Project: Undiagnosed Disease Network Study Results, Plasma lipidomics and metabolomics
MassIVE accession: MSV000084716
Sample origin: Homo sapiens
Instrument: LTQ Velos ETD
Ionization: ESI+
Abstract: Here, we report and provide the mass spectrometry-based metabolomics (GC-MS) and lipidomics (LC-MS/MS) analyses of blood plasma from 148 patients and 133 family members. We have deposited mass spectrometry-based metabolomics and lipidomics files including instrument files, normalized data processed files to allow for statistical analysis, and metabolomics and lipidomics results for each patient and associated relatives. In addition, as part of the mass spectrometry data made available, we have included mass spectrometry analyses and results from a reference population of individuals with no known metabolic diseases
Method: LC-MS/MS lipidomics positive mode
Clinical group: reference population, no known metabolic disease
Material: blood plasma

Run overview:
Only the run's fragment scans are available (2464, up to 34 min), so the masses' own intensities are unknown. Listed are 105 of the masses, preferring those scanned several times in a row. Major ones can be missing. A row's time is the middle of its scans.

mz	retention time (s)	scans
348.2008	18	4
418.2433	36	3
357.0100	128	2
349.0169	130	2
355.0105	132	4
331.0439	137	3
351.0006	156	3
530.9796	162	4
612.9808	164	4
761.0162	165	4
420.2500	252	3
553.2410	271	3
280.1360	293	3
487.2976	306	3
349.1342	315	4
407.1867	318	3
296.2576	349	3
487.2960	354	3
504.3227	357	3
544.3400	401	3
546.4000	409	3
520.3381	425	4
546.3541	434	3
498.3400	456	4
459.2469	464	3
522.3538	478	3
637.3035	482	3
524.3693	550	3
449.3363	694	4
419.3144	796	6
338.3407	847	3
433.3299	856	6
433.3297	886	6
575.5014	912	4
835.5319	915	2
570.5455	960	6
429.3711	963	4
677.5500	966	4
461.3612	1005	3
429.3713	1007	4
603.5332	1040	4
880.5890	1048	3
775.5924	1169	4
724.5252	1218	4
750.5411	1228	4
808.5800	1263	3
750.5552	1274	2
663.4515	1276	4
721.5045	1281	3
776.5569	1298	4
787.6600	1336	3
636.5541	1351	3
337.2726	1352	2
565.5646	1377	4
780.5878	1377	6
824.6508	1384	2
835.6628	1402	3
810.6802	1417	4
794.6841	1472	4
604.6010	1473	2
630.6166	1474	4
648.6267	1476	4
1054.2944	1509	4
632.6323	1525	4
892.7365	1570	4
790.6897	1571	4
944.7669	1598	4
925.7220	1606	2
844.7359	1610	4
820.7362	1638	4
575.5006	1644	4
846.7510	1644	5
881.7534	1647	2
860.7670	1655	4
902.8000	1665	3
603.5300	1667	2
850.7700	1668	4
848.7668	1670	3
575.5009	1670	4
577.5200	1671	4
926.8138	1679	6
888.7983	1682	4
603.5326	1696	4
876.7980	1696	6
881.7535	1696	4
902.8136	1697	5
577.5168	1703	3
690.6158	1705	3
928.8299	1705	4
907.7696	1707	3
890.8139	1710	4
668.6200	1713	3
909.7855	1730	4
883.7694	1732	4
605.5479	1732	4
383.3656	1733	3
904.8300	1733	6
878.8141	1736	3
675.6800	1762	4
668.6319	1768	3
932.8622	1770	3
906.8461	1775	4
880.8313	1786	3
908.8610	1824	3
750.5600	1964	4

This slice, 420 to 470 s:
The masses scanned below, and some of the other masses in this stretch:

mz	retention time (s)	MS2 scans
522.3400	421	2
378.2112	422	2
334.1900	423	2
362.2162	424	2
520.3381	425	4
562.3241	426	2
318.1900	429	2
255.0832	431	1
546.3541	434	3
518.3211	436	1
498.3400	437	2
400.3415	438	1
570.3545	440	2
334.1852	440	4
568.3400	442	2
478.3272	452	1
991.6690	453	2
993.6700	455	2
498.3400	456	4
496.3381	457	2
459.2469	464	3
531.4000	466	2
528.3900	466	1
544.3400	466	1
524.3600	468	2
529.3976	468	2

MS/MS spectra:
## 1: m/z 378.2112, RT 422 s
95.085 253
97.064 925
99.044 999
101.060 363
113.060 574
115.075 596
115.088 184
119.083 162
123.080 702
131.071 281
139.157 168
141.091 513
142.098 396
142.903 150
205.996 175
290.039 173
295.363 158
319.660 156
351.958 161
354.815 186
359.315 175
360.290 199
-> Best ion formula, uncertain: C17H32NO8+. This scan alone may not settle the call. Confidence 0.74.
Peaks:
  95.085 C7H11+
  97.064 C6H9O+
  99.044 C5H7O2+
  101.060 C5H9O2+
  113.060 C6H9O2+
  115.075 C6H11O2+
  123.080 C8H11O+
  131.071 C6H11O3+
  141.091 C8H13O2+

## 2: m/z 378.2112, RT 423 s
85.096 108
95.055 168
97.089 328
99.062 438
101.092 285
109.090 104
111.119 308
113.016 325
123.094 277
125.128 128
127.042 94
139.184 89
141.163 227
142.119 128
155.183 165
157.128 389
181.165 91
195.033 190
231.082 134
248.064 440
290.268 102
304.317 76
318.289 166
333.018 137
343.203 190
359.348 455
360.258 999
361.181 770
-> Best ion formula, uncertain: C17H32NO8+. This scan alone may not settle the call.

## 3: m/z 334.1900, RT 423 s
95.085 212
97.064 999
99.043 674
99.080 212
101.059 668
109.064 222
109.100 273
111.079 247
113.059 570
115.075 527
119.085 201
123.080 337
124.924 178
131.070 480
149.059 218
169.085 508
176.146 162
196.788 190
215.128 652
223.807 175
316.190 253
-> Fragments with one fitting formula: 131.070 C6H11O3+, 123.080 C8H11O+, 119.085 C9H11+, 115.075 C6H11O2+, 113.059 C6H9O2+, 109.100 C8H13+, 109.064 C7H9O+, 101.059 C5H9O2+, 97.064 C6H9O+, 95.085 C7H11+.

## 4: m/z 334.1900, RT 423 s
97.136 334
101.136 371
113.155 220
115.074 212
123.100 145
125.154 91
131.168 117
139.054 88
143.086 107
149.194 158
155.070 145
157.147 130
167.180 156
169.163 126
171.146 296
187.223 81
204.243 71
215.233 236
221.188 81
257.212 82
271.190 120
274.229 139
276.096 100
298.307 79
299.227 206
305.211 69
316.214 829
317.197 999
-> Fragments with one fitting formula: 155.070 C8H11O3+, 143.086 C11H11+.

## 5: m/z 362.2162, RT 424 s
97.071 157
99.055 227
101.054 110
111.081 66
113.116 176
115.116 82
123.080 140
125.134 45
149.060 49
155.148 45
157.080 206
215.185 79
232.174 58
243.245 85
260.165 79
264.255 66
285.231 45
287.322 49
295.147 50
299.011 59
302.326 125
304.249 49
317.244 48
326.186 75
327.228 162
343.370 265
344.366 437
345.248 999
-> Ion formula C17H32NO7+; adduct and structure open. This scan alone may not settle the call. Much of the strong signal is not assigned to this ion.

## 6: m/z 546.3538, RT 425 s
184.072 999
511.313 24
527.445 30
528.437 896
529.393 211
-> A weak lead: LPC 20:3, C28H52NO7P, [M+H]+. Much of the strong signal is not assigned to this ion.

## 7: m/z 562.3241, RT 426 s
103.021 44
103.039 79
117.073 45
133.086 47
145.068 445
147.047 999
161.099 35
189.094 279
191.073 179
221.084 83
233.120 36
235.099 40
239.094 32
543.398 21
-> Formula candidates: C24H52NO11S+, score 0.09. Fragments with one fitting formula: 103.039 C4H7O3+.

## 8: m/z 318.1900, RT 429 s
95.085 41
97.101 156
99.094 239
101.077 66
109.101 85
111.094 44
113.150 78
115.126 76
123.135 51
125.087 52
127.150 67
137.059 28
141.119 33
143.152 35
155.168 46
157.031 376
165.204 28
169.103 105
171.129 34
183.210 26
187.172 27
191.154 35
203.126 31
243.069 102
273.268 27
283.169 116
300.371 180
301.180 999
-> Ion formula C15H28NO6+; adduct and structure open. This scan alone may not settle the call. Much of the strong signal is not assigned to this ion.

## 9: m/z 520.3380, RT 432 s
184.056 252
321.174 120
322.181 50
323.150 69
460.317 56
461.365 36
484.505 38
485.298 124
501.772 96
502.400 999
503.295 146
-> Ion formula C26H51NO7P+; adduct and structure open. This scan alone may not settle the call. Much of the strong signal is not assigned to this ion.

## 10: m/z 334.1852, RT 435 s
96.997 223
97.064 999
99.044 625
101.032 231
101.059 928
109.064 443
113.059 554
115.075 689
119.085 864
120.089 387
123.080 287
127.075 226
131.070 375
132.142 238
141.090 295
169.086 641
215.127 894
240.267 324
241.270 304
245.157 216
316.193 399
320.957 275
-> Ion C15H28NO7+, likely [M+NH4]+ of C15H24O7; structure open. This scan alone may not settle the call. Confidence 0.71.
Peaks:
  97.064 C6H9O+
  99.044 C5H7O2+
  101.059 C5H9O2+
  109.064 C7H9O+
  113.059 C6H9O2+
  115.075 C6H11O2+
  119.085 C9H11+
  123.080 C8H11O+
  127.075 C7H11O2+
  131.070 C6H11O3+
  141.090 C8H13O2+
  169.086 C9H13O3+
  215.127 C11H19O4+

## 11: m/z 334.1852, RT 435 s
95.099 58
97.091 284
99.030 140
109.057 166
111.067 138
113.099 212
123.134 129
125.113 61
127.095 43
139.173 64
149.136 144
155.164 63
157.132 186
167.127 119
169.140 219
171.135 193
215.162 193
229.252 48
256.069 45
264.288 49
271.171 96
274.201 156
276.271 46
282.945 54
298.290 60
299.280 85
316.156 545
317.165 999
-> Ion formula C15H28NO7+; adduct and structure open. This scan alone may not settle the call.

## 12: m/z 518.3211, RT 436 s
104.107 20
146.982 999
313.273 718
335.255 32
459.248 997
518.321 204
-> A weak lead: LPC 16:0, C24H50NO7P, [M+Na]+. Confidence 0.64.
Peaks:
  146.982 C2H5NaO4P+
  313.273 C19H37O3+
  459.248 C21H41NaO7P+ (loss of C3H9N)
  518.321 C24H50NNaO7P+ precursor

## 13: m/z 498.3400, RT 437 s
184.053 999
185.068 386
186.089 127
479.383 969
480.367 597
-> Best ion formula, uncertain: C27H48NO7+. This scan alone may not settle the call.

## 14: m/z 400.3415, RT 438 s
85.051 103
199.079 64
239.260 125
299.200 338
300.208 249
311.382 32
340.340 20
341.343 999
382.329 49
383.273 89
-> Best ion formula, uncertain: C23H46NO4+. This scan alone may not settle the call.

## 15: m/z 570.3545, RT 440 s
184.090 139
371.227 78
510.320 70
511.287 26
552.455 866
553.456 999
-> Ion formula C30H53NO7P+; adduct and structure open. This scan alone may not settle the call. Much of the strong signal is not assigned to this ion.

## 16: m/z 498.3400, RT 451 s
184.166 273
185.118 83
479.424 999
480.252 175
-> Best ion formula, uncertain: C27H48NO7+. This scan alone may not settle the call. Much of the strong signal is not assigned to this ion.

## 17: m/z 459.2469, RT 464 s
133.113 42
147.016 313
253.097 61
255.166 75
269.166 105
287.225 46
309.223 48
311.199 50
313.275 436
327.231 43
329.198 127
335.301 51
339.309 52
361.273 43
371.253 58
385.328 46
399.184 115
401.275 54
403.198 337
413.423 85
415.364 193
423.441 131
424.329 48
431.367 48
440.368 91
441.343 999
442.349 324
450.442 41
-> Best ion formula, uncertain: C21H41NaO7P+. This scan alone may not settle the call.

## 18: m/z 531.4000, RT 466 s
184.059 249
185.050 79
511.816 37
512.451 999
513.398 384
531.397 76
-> Best ion formula, uncertain: C33H55O5+. This scan alone may not settle the call. Much of the strong signal is not assigned to this ion.

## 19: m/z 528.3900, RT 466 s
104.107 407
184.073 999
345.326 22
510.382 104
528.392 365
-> Formula candidates: C28H55N3O4P+, score 0.09. Fragments with one fitting formula: 104.107 C5H14NO+. Possible markers: 104.107 (choline).

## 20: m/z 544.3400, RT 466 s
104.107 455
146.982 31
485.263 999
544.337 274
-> Probably LPC 20:4, C28H50NO7P, as [M+H]+. Confidence 0.87.
Peaks:
  104.107 C5H14NO+
  485.263 C25H42O7P+ (loss of C3H9N)
  544.337 C28H51NO7P+ precursor

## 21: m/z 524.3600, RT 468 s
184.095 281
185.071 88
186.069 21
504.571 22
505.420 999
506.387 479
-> Ion formula C26H53NO7P+; adduct and structure open. The selected precursor is its M+2 isotope peak.

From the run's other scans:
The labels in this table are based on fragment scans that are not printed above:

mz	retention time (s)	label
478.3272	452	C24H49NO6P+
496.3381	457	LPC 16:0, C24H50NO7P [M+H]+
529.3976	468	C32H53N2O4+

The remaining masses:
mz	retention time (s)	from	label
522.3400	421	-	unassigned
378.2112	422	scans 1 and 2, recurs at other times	tentatively C17H32NO8+ (perhaps background, or a peak's tail)
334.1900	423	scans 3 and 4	unassigned
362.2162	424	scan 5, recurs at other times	probably C17H32NO7+ (the spectrum may be mixed) (perhaps background, or a peak's tail)
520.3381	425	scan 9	probably C26H51NO7P+ (the spectrum may be mixed)
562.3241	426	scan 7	unassigned
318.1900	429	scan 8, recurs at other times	probably C15H28NO6+ (the spectrum may be mixed) (perhaps background, or a peak's tail)
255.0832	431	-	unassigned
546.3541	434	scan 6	tentatively LPC 20:3, C28H52NO7P [M+H]+ (the spectrum may be mixed)
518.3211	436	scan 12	tentatively LPC 16:0, C24H50NO7P [M+Na]+
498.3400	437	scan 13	tentatively C27H48NO7+
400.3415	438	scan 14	tentatively C23H46NO4+
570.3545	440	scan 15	probably C30H53NO7P+ (the spectrum may be mixed)
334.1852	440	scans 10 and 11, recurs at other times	probably C15H24O7 [M+NH4]+ (perhaps background, or a peak's tail)
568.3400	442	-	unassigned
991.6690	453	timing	probably [2M+H]+ of the molecule that gives 496.3381 (LPC 16:0)
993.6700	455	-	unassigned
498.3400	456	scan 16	tentatively C27H48NO7+ (the spectrum may be mixed)
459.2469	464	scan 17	tentatively C21H41NaO7P+
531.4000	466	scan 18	tentatively C33H55O5+ (the spectrum may be mixed)
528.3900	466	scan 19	unassigned
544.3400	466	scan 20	likely LPC 20:4, C28H50NO7P [M+H]+
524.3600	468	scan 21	perhaps an isotope peak of C26H53NO7P+

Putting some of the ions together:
- At 457 s, 2 masses probably come from one molecule, LPC 16:0 (C24H50NO7P): 496.3381 [M+H]+ and 991.6690 [2M+H]+.